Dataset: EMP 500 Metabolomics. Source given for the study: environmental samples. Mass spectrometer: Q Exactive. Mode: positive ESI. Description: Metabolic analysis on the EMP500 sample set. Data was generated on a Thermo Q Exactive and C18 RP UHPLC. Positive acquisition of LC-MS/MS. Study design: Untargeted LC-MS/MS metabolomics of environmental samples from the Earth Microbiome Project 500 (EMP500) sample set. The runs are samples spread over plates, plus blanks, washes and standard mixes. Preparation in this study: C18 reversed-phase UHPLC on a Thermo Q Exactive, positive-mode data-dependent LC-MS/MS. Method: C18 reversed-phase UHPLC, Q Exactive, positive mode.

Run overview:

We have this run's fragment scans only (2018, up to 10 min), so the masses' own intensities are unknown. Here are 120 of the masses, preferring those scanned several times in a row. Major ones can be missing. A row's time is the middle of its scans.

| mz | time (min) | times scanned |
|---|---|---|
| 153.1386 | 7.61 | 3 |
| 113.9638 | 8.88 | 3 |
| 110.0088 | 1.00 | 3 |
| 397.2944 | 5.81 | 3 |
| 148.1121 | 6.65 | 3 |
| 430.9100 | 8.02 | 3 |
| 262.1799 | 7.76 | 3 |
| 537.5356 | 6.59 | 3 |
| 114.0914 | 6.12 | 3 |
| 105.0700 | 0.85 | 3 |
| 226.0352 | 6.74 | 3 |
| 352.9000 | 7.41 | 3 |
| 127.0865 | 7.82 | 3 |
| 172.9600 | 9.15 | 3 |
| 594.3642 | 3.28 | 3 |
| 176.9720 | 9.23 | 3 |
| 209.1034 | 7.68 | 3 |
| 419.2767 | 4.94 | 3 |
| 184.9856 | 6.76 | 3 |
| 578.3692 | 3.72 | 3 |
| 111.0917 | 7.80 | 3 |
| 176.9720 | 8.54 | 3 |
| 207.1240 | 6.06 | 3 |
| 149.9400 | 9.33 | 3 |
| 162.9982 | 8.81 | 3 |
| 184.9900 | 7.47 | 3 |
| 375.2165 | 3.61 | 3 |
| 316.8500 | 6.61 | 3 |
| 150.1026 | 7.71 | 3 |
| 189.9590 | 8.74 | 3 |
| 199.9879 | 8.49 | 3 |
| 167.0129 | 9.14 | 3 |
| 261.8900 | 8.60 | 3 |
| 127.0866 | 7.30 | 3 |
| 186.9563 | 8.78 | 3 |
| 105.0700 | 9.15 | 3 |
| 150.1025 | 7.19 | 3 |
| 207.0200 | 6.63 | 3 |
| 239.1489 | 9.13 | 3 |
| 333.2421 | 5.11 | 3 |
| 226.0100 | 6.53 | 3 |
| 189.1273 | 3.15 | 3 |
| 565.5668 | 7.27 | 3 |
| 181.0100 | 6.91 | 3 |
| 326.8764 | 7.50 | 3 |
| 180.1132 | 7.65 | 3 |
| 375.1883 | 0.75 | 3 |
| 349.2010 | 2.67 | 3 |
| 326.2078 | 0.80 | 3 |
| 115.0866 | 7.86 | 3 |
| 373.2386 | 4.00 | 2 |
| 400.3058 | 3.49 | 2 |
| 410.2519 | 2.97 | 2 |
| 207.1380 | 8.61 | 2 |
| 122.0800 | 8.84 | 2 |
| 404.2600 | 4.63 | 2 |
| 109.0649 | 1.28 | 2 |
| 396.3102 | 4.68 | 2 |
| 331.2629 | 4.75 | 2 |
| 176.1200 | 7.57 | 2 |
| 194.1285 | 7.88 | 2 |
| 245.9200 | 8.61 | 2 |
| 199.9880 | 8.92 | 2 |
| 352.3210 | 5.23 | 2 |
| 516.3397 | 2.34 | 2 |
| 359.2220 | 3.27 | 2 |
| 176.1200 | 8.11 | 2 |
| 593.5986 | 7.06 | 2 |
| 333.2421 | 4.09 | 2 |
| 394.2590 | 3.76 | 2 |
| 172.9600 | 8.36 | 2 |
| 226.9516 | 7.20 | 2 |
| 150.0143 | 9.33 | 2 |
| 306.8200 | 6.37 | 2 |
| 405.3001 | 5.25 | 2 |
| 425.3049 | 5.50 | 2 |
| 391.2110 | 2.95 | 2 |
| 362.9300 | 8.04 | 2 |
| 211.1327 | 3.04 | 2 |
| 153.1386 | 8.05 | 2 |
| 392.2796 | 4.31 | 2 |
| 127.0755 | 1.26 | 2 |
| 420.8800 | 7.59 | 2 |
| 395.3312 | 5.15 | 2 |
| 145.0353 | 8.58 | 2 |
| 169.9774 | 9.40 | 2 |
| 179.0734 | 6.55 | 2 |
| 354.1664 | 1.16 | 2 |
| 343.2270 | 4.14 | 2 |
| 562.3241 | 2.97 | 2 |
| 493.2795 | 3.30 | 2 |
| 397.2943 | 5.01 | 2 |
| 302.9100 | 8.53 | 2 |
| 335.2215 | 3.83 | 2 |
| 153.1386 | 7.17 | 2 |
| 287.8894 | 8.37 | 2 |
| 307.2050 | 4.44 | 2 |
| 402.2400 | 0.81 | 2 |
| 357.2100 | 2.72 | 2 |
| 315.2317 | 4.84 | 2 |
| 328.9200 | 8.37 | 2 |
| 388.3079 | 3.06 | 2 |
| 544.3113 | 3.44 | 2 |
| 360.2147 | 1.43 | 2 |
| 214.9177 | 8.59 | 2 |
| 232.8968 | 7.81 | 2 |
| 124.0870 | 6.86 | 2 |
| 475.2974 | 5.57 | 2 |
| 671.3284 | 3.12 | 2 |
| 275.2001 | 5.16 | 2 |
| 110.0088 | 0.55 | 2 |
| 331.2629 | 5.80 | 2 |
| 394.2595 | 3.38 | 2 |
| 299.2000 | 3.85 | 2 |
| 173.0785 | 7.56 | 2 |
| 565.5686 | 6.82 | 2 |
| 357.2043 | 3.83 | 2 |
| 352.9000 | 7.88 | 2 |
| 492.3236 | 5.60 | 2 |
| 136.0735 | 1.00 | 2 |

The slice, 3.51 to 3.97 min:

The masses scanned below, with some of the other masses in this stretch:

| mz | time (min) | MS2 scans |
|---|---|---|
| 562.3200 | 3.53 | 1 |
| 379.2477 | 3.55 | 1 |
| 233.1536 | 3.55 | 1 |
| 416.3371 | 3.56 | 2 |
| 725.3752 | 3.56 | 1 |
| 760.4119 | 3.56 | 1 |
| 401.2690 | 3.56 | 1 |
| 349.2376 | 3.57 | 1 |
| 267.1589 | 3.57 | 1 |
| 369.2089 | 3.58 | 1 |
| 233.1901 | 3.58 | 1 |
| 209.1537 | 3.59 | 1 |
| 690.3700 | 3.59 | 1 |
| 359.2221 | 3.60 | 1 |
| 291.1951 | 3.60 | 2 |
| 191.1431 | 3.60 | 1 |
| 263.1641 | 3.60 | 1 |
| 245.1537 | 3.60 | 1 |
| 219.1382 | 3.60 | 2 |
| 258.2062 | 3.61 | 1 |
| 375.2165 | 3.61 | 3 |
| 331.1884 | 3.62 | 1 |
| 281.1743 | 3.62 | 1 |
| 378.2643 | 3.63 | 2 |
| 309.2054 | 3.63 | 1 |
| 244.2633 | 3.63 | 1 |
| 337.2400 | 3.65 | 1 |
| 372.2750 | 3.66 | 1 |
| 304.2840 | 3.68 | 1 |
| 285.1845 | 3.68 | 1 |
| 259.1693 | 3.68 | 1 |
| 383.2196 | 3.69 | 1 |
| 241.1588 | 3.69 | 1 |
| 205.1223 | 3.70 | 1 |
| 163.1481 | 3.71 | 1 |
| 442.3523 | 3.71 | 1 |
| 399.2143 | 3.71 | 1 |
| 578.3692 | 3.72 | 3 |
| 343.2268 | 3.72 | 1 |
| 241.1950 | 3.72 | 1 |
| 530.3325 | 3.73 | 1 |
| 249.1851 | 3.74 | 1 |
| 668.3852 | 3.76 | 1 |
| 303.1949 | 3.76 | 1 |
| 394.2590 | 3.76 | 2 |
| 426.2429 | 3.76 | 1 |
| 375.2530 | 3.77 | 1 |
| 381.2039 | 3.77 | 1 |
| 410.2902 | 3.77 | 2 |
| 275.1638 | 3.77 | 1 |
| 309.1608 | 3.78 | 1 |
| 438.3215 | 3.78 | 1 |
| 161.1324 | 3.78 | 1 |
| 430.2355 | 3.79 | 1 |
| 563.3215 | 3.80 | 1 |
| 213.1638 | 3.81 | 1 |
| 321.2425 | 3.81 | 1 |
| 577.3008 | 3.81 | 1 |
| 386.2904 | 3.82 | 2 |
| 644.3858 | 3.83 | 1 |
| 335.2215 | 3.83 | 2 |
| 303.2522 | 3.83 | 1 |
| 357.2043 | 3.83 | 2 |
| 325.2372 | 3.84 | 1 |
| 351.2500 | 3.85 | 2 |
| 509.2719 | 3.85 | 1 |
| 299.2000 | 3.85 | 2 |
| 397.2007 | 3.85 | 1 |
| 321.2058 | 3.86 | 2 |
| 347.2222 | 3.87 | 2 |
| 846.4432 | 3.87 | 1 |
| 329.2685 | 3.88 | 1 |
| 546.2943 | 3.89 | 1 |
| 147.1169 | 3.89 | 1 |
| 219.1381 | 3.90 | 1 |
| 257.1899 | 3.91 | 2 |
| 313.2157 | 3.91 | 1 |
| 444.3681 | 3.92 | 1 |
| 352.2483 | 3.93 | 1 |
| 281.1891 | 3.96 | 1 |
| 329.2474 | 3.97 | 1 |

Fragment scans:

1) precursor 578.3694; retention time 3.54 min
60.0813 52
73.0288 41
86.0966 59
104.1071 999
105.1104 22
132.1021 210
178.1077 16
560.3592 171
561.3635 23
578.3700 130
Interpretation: Ion formula probably C32H52NO8+. Confidence 0.52.
Fragment ions:
m/z 578.3700 C32H52NO8+ (precursor)
m/z 560.3592 C32H50NO7+
m/z 132.1021 C6H14NO2+
m/z 104.1071 C5H14NO+
m/z 86.0966 C5H12N+
m/z 73.0288 C3H5O2+
m/z 60.0813 C3H10N+

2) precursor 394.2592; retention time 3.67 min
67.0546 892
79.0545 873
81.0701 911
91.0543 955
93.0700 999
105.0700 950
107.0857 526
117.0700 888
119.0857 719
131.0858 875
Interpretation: Composition C22H36NO5+; not identified further. Confidence 1.00.
Fragment ions:
m/z 119.0857 C9H11+
m/z 117.0700 C9H9+
m/z 107.0857 C8H11+
m/z 105.0700 C8H9+
m/z 93.0700 C7H9+
m/z 91.0543 C7H7+
m/z 81.0701 C6H9+
m/z 79.0545 C6H7+
m/z 67.0546 C5H7+

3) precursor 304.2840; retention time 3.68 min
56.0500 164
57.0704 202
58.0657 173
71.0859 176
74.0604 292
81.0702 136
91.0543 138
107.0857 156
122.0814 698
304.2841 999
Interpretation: Tentatively N,N-bis(2-hydroxyethyl)tridecan-1-amine oxide, CCCCCCCCCCCCC[N+]([O-])(CCO)CCO or a related isomer (C17H37NO3, [M+H]+). Confidence 0.52.
Fragment ions:
m/z 304.2841 C17H38NO3+ (precursor)
m/z 122.0814 C4H12NO3+
m/z 107.0857 C8H11+
m/z 91.0543 C7H7+
m/z 81.0702 C6H9+
m/z 74.0604 C3H8NO+
m/z 71.0859 C5H11+
m/z 58.0657 C3H8N+
m/z 57.0704 C4H9+
m/z 56.0500 C3H6N+

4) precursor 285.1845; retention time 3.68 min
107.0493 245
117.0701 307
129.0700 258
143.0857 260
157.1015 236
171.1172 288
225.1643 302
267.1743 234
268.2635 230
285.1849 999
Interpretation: Composition C19H25O2+; not identified further. Confidence 1.00.
Fragment ions:
m/z 285.1849 C19H25O2+ (precursor)
m/z 267.1743 C19H23O+
m/z 225.1643 C17H21+
m/z 171.1172 C13H15+
m/z 157.1015 C12H13+
m/z 143.0857 C11H11+
m/z 129.0700 C10H9+
m/z 117.0701 C9H9+
m/z 107.0493 C7H7O+

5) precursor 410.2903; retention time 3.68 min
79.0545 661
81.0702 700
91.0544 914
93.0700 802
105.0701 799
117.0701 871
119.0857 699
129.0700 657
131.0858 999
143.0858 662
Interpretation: Composition C23H40NO5+; not identified further. Confidence 1.00.
Fragment ions:
m/z 143.0858 C11H11+
m/z 129.0700 C10H9+
m/z 119.0857 C9H11+
m/z 117.0701 C9H9+
m/z 105.0701 C8H9+
m/z 93.0700 C7H9+
m/z 91.0544 C7H7+
m/z 81.0702 C6H9+
m/z 79.0545 C6H7+

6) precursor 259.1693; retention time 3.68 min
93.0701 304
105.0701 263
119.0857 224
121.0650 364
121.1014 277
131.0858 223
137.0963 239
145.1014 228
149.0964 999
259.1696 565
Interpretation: Composition C17H23O2+; not identified further. Confidence 0.98.
Fragment ions:
m/z 259.1696 C17H23O2+ (precursor)
m/z 149.0964 C10H13O+
m/z 137.0963 C9H13O+
m/z 121.0650 C8H9O+
m/z 119.0857 C9H11+
m/z 105.0701 C8H9+
m/z 93.0701 C7H9+

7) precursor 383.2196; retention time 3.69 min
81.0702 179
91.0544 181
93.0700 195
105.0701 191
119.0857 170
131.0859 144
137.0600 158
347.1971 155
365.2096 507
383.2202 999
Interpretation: Likely formula C22H32O4 ([M+Na]+, ion C22H32NaO4+). Confidence 0.73.
Structure candidates for C22H32O4 [M+Na]+, most likely first:
Iloprost, CC#CCC(C)C(O)C=CC1C(O)CC2CC(=CCCCC(=O)O)CC21 (34%)
not listed (66%)
Fragment ions:
m/z 383.2202 C22H32NaO4+ (precursor)
m/z 365.2096 C22H30NaO3+
m/z 137.0600 C8H9O2+
m/z 119.0857 C9H11+
m/z 105.0701 C8H9+
m/z 93.0700 C7H9+
m/z 91.0544 C7H7+
m/z 81.0702 C6H9+

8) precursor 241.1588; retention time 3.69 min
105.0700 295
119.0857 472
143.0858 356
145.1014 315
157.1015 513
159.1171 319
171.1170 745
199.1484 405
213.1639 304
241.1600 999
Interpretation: Composition C17H21O+; not identified further. Confidence 1.00.
Fragment ions:
m/z 241.1600 C17H21O+ (precursor)
m/z 213.1639 C16H21+
m/z 199.1484 C15H19+
m/z 171.1170 C13H15+
m/z 159.1171 C12H15+
m/z 157.1015 C12H13+
m/z 143.0858 C11H11+
m/z 119.0857 C9H11+
m/z 105.0700 C8H9+

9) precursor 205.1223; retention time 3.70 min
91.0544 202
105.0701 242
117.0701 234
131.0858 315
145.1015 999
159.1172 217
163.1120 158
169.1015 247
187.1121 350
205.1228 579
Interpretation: Composition C13H17O2+; not identified further. Confidence 1.00.
Fragment ions:
m/z 205.1228 C13H17O2+ (precursor)
m/z 187.1121 C13H15O+
m/z 169.1015 C13H13+
m/z 163.1120 C11H15O+
m/z 159.1172 C12H15+
m/z 117.0701 C9H9+
m/z 105.0701 C8H9+
m/z 91.0544 C7H7+

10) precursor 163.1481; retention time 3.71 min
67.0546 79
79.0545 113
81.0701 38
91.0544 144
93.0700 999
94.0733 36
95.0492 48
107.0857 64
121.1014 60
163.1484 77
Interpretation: Composition C12H19+; not identified further. Confidence 0.99.
Fragment ions:
m/z 163.1484 C12H19+ (precursor)
m/z 107.0857 C8H11+
m/z 93.0700 C7H9+
m/z 91.0544 C7H7+
m/z 79.0545 C6H7+
m/z 67.0546 C5H7+

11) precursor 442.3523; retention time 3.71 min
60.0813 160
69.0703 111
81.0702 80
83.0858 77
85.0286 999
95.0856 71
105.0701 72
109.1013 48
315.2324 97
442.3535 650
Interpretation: CAR 18:1;O, C25H47NO5, [M+H]+; acylcarnitine by its class-specific fragments.
Fragment ions:
m/z 442.3535 C25H48NO5+ (precursor)
m/z 109.1013 C8H13+
m/z 105.0701 C8H9+
m/z 95.0856 C7H11+
m/z 85.0286 C4H5O2+
m/z 83.0858 C6H11+
m/z 81.0702 C6H9+
m/z 69.0703 C5H9+
m/z 60.0813 C3H10N+

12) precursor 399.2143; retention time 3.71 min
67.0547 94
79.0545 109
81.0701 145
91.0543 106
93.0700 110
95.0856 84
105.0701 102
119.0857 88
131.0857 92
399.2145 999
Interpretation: Likely formula C22H32O5 ([M+Na]+, ion C22H32NaO5+). Confidence 0.92.
Fragment ions:
m/z 399.2145 C22H32NaO5+ (precursor)
m/z 119.0857 C9H11+
m/z 105.0701 C8H9+
m/z 95.0856 C7H11+
m/z 93.0700 C7H9+
m/z 91.0543 C7H7+
m/z 81.0701 C6H9+
m/z 79.0545 C6H7+
m/z 67.0547 C5H7+

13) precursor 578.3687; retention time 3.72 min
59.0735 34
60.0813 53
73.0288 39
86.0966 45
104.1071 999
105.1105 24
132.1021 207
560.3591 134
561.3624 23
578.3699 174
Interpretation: Ion formula probably C32H52NO8+. Confidence 0.52.
Fragment ions:
m/z 578.3699 C32H52NO8+ (precursor)
m/z 560.3591 C32H50NO7+
m/z 132.1021 C6H14NO2+
m/z 104.1071 C5H14NO+
m/z 86.0966 C5H12N+
m/z 60.0813 C3H10N+

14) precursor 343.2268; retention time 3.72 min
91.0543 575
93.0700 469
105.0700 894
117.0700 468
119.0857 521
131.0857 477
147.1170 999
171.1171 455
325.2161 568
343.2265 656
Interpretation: Composition C22H31O3+; not identified further. Confidence 1.00.
Fragment ions:
m/z 343.2265 C22H31O3+ (precursor)
m/z 325.2161 C22H29O2+
m/z 171.1171 C13H15+
m/z 147.1170 C11H15+
m/z 119.0857 C9H11+
m/z 117.0700 C9H9+
m/z 105.0700 C8H9+
m/z 93.0700 C7H9+
m/z 91.0543 C7H7+

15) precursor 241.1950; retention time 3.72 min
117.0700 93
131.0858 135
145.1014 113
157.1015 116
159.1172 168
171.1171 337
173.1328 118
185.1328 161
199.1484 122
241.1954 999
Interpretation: Composition C18H25+; not identified further. Confidence 0.99.
Fragment ions:
m/z 241.1954 C18H25+ (precursor)
m/z 199.1484 C15H19+
m/z 185.1328 C14H17+
m/z 173.1328 C13H17+
m/z 171.1171 C13H15+
m/z 159.1172 C12H15+
m/z 157.1015 C12H13+
m/z 117.0700 C9H9+

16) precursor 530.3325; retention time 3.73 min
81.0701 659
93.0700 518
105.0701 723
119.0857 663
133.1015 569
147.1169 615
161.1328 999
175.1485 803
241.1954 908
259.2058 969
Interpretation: Likely formula C27H44O9 ([M+NH4]+, ion C27H48NO9+). Confidence 0.96.
Fragment ions:
m/z 259.2058 C18H27O+
m/z 241.1954 C18H25+
m/z 175.1485 C13H19+
m/z 161.1328 C12H17+
m/z 147.1169 C11H15+
m/z 119.0857 C9H11+
m/z 105.0701 C8H9+
m/z 93.0700 C7H9+
m/z 81.0701 C6H9+

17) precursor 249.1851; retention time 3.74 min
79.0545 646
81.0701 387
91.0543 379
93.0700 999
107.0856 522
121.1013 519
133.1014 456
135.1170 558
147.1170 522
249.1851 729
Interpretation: Composition C16H25O2+; not identified further. Confidence 1.00.
Fragment ions:
m/z 249.1851 C16H25O2+ (precursor)
m/z 147.1170 C11H15+
m/z 135.1170 C10H15+
m/z 107.0856 C8H11+
m/z 93.0700 C7H9+
m/z 91.0543 C7H7+
m/z 81.0701 C6H9+
m/z 79.0545 C6H7+

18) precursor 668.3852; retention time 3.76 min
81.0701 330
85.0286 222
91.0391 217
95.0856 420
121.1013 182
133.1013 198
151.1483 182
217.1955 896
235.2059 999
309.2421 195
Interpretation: Ion formula probably C31H58NO14+.
Fragment ions:
m/z 309.2421 C19H33O3+
m/z 235.2059 C16H27O+
m/z 217.1955 C16H25+
m/z 151.1483 C11H19+
m/z 95.0856 C7H11+
m/z 91.0391 C3H7O3+
m/z 85.0286 C4H5O2+
m/z 81.0701 C6H9+

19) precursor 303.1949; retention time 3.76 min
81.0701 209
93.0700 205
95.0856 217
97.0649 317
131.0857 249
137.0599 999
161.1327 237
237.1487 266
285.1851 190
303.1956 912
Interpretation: Composition C19H27O3+; not identified further. Confidence 1.00. Likely class: Steroids and steroid derivatives.
Fragment ions:
m/z 303.1956 C19H27O3+ (precursor)
m/z 285.1851 C19H25O2+
m/z 237.1487 C14H21O3+
m/z 161.1327 C12H17+
m/z 137.0599 C8H9O2+
m/z 97.0649 C6H9O+
m/z 95.0856 C7H11+
m/z 93.0700 C7H9+
m/z 81.0701 C6H9+

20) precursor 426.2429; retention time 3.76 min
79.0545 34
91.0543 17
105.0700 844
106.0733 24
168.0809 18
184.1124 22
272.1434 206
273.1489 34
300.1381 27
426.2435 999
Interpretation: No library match. Ranked ion formulas (unconfirmed): C29H32NO2+ 0.46. By mass alone: 105.0700 C8H9+.

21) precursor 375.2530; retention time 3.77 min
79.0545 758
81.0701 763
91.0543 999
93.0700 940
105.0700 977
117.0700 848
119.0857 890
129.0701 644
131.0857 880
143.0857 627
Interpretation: Likely formula C23H34O4 ([M+H]+, ion C23H35O4+). Confidence 0.95.
Fragment ions:
m/z 143.0857 C11H11+
m/z 129.0701 C10H9+
m/z 119.0857 C9H11+
m/z 117.0700 C9H9+
m/z 105.0700 C8H9+
m/z 93.0700 C7H9+
m/z 91.0543 C7H7+
m/z 81.0701 C6H9+
m/z 79.0545 C6H7+

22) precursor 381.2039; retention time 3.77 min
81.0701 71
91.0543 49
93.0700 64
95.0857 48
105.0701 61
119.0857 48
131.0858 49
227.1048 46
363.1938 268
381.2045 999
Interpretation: Likely formula C22H30O4 ([M+Na]+, ion C22H30NaO4+). Confidence 0.96.
Fragment ions:
m/z 381.2045 C22H30NaO4+ (precursor)
m/z 363.1938 C22H28NaO3+
m/z 227.1048 C13H16NaO2+
m/z 119.0857 C9H11+
m/z 105.0701 C8H9+
m/z 95.0857 C7H11+
m/z 93.0700 C7H9+
m/z 91.0543 C7H7+
m/z 81.0701 C6H9+

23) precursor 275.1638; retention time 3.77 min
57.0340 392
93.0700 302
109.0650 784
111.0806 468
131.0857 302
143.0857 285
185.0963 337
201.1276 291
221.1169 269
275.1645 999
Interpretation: Composition C17H23O3+; not identified further. Confidence 0.99.
Fragment ions:
m/z 275.1645 C17H23O3+ (precursor)
m/z 221.1169 C13H17O3+
m/z 201.1276 C14H17O+
m/z 185.0963 C13H13O+
m/z 143.0857 C11H11+
m/z 111.0806 C7H11O+
m/z 109.0650 C7H9O+
m/z 93.0700 C7H9+
m/z 57.0340 C3H5O+

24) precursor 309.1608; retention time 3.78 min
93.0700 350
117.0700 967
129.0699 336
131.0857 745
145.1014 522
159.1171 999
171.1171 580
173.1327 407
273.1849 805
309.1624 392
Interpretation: Ion formula probably C18H26ClO2+. Confidence 0.69.
Fragment ions:
m/z 309.1624 C18H26ClO2+ (precursor)
m/z 273.1849 C18H25O2+
m/z 173.1327 C13H17+
m/z 171.1171 C13H15+
m/z 159.1171 C12H15+
m/z 129.0699 C10H9+
m/z 117.0700 C9H9+
m/z 93.0700 C7H9+

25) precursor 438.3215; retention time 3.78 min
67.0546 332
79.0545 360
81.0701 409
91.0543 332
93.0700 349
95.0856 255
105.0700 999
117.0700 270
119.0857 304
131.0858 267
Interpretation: Composition C25H44NO5+; not identified further. Confidence 0.98.
Fragment ions:
m/z 119.0857 C9H11+
m/z 117.0700 C9H9+
m/z 105.0700 C8H9+
m/z 95.0856 C7H11+
m/z 93.0700 C7H9+
m/z 91.0543 C7H7+
m/z 81.0701 C6H9+
m/z 79.0545 C6H7+
m/z 67.0546 C5H7+

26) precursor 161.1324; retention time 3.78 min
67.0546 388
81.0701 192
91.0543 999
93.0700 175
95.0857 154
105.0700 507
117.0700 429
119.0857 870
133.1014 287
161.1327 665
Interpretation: Composition C12H17+; not identified further. Confidence 1.00.
Fragment ions:
m/z 161.1327 C12H17+ (precursor)
m/z 119.0857 C9H11+
m/z 117.0700 C9H9+
m/z 105.0700 C8H9+
m/z 95.0857 C7H11+
m/z 93.0700 C7H9+
m/z 91.0543 C7H7+
m/z 81.0701 C6H9+
m/z 67.0546 C5H7+

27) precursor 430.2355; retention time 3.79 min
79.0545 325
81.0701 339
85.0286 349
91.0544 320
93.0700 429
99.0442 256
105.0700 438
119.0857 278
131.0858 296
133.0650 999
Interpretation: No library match. Ranked ion formulas (unconfirmed): C21H37NO6P+ 0.31. By mass alone: 119.0857 C9H11+, 105.0700 C8H9+, 93.0700 C7H9+, 91.0544 C7H7+, 85.0286 C4H5O2+, 81.0701 C6H9+, 79.0545 C6H7+. Possible markers: 91.0544 (benzyl or tropylium).

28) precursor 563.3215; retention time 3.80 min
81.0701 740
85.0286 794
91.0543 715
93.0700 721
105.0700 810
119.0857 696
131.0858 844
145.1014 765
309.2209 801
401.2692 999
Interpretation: Ion formula probably C31H47O9+. Confidence 0.83.
Fragment ions:
m/z 401.2692 C25H37O4+
m/z 309.2209 C22H29O+
m/z 119.0857 C9H11+
m/z 105.0700 C8H9+
m/z 93.0700 C7H9+
m/z 91.0543 C7H7+
m/z 85.0286 C4H5O2+
m/z 81.0701 C6H9+

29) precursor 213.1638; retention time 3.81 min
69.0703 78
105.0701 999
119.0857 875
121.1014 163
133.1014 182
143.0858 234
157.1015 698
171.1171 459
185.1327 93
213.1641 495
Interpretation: Composition C16H21+; not identified further. Confidence 1.00.
Fragment ions:
m/z 213.1641 C16H21+ (precursor)
m/z 185.1327 C14H17+
m/z 171.1171 C13H15+
m/z 157.1015 C12H13+
m/z 143.0858 C11H11+
m/z 119.0857 C9H11+
m/z 105.0701 C8H9+
m/z 69.0703 C5H9+

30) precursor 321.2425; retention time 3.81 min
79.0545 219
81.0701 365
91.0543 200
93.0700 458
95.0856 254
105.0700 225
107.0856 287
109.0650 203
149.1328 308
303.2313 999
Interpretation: Likely formula C20H32O3 ([M+H]+, ion C20H33O3+). Confidence 0.80.
Fragment ions:
m/z 303.2313 C20H31O2+
m/z 149.1328 C11H17+
m/z 109.0650 C7H9O+
m/z 107.0856 C8H11+
m/z 105.0700 C8H9+
m/z 95.0856 C7H11+
m/z 93.0700 C7H9+
m/z 91.0543 C7H7+
m/z 81.0701 C6H9+
m/z 79.0545 C6H7+

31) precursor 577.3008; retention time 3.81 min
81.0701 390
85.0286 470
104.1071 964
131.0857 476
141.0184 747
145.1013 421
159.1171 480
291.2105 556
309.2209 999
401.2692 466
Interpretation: Ion formula probably C31H45O10+. Confidence 0.59.
Fragment ions:
m/z 401.2692 C25H37O4+
m/z 309.2209 C22H29O+
m/z 291.2105 C22H27+
m/z 159.1171 C12H15+
m/z 141.0184 C6H5O4+
m/z 85.0286 C4H5O2+
m/z 81.0701 C6H9+

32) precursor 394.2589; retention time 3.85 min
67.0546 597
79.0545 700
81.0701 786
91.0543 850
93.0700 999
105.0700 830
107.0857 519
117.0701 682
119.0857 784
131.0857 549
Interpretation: Comes out with scan 12, and the two masses fit one molecule, C22H32O5, as [M+Na]+ there and [M+NH4]+ here. That would make the ion C22H36NO5+.
Fragment ions:
m/z 119.0857 C9H11+
m/z 117.0701 C9H9+
m/z 107.0857 C8H11+
m/z 105.0700 C8H9+
m/z 93.0700 C7H9+
m/z 91.0543 C7H7+
m/z 81.0701 C6H9+
m/z 79.0545 C6H7+
m/z 67.0546 C5H7+

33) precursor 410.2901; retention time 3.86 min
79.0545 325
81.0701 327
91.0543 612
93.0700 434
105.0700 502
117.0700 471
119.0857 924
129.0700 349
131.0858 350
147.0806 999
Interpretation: Likely formula C23H36O5 ([M+NH4]+, ion C23H40NO5+). Confidence 0.91.
Fragment ions:
m/z 147.0806 C10H11O+
m/z 129.0700 C10H9+
m/z 119.0857 C9H11+
m/z 117.0700 C9H9+
m/z 105.0700 C8H9+
m/z 93.0700 C7H9+
m/z 91.0543 C7H7+
m/z 81.0701 C6H9+
m/z 79.0545 C6H7+

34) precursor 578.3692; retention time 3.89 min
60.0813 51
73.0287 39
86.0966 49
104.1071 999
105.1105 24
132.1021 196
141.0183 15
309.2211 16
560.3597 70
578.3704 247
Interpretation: Ion formula probably C32H52NO8+. Confidence 0.52.
Fragment ions:
m/z 578.3704 C32H52NO8+ (precursor)
m/z 560.3597 C32H50NO7+
m/z 132.1021 C6H14NO2+
m/z 104.1071 C5H14NO+
m/z 86.0966 C5H12N+
m/z 60.0813 C3H10N+

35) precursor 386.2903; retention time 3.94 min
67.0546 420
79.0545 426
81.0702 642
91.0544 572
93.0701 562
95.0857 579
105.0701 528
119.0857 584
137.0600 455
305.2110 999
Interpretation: Likely formula C21H36O5 ([M+NH4]+, ion C21H40NO5+). Confidence 0.88.
Fragment ions:
m/z 305.2110 C19H29O3+
m/z 137.0600 C8H9O2+
m/z 119.0857 C9H11+
m/z 105.0701 C8H9+
m/z 95.0857 C7H11+
m/z 93.0701 C7H9+
m/z 91.0544 C7H7+
m/z 81.0702 C6H9+
m/z 79.0545 C6H7+
m/z 67.0546 C5H7+

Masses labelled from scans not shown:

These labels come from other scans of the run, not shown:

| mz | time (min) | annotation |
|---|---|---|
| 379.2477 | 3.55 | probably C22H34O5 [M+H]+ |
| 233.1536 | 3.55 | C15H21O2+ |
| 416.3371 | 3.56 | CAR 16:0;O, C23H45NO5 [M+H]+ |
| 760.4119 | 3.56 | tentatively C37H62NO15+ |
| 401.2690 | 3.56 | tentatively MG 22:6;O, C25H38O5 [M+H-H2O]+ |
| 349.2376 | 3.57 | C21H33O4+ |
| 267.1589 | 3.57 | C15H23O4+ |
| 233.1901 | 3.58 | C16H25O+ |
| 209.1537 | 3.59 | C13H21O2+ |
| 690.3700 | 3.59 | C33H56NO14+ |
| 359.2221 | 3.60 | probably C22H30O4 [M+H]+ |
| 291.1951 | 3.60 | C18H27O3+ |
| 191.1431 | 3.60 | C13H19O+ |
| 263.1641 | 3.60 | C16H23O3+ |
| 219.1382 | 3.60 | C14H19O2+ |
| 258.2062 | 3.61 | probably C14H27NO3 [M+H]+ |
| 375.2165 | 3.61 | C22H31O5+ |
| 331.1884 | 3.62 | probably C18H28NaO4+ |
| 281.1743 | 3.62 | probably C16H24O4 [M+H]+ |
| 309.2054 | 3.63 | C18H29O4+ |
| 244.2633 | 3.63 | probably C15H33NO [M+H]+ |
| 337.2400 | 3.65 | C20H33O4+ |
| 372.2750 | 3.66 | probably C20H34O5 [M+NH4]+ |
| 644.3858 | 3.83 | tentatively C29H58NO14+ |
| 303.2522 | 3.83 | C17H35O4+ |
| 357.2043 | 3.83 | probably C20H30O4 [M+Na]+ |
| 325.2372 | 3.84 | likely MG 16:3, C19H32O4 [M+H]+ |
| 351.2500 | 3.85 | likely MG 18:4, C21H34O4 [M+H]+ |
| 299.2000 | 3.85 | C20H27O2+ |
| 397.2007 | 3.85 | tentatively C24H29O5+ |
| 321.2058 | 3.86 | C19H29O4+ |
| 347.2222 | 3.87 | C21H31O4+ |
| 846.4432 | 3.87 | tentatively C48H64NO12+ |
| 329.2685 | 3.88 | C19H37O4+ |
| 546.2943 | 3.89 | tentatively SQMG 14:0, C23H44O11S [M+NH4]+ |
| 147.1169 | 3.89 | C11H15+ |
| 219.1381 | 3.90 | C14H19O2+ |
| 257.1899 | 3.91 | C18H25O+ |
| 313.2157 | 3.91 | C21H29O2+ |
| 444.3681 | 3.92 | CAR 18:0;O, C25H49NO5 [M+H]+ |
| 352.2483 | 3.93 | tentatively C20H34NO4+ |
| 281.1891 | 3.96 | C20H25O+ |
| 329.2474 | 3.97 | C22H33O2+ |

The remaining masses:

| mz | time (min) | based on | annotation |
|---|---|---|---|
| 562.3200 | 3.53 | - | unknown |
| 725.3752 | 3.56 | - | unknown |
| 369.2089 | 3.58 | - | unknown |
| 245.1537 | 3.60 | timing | probably [M+H-2H2O]+ of the molecule that gives 281.1743 (C16H24O4) |
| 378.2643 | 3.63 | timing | probably [M+NH4]+ of the molecule that gives 383.2196 (C22H32O4) |
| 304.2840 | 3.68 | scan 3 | tentatively N,N-bis(2-hydroxyethyl)tridecan-1-amine oxide or an isomer, C17H37NO3 [M+H]+, usually a lab contaminant |
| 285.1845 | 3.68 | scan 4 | C19H25O2+ |
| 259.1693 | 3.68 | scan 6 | C17H23O2+ |
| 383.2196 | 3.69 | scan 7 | probably C22H32O4 [M+Na]+ |
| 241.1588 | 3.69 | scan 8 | C17H21O+ |
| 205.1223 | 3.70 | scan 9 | C13H17O2+ |
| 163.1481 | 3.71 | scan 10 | C12H19+ |
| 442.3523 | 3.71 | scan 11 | CAR 18:1;O, C25H47NO5 [M+H]+ |
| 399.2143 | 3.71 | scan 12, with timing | probably [M+Na]+ of the molecule that gives 394.2590 (C22H32O5) |
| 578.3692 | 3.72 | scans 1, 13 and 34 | tentatively C32H52NO8+ |
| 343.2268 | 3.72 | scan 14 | C22H31O3+ |
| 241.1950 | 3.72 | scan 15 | C18H25+ |
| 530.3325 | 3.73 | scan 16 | probably C27H44O9 [M+NH4]+ |
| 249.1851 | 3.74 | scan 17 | C16H25O2+ |
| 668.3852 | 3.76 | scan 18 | tentatively C31H58NO14+ |
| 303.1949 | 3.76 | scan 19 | C19H27O3+ |
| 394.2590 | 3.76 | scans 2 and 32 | probably C22H32O5 [M+NH4]+ |
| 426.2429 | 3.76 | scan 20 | unknown |
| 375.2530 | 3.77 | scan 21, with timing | probably [M+H-H2O]+ of the molecule that gives 410.2902 (C23H36O5) |
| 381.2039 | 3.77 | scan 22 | probably C22H30O4 [M+Na]+ |
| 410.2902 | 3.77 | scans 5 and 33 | probably C23H36O5 [M+NH4]+ |
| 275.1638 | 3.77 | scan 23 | C17H23O3+ |
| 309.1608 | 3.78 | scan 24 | tentatively C18H26ClO2+ |
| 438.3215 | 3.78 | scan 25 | C25H44NO5+ |
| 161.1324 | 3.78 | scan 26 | C12H17+ |
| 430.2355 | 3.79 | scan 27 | unknown |
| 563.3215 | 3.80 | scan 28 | tentatively C31H47O9+ |
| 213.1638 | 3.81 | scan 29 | C16H21+ |
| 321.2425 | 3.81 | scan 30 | probably C20H32O3 [M+H]+ |
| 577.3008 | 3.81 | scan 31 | tentatively C31H45O10+ |
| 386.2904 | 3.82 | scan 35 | probably C21H36O5 [M+NH4]+ |
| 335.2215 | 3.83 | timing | probably [M+H]+ of the molecule that gives 357.2043 (C20H30O4) |
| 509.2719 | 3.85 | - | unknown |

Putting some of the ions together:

- At 3.62 min, 2 masses probably come from one molecule, C16H24O4: 281.1743 [M+H]+ and 245.1537 [M+H-2H2O]+.
- At 3.69 min, 2 masses probably come from one molecule, C22H32O4: 383.2196 [M+Na]+ and 378.2643 [M+NH4]+.
- At 3.76 min, 2 masses probably come from one molecule, C22H32O5: 394.2590 [M+NH4]+ and 399.2143 [M+Na]+.
- At 3.77 min, 2 masses probably come from one molecule, C23H36O5: 410.2902 [M+NH4]+ and 375.2530 [M+H-H2O]+.
- At 3.83 min, 2 masses probably come from one molecule, C20H30O4: 357.2043 [M+Na]+ and 335.2215 [M+H]+.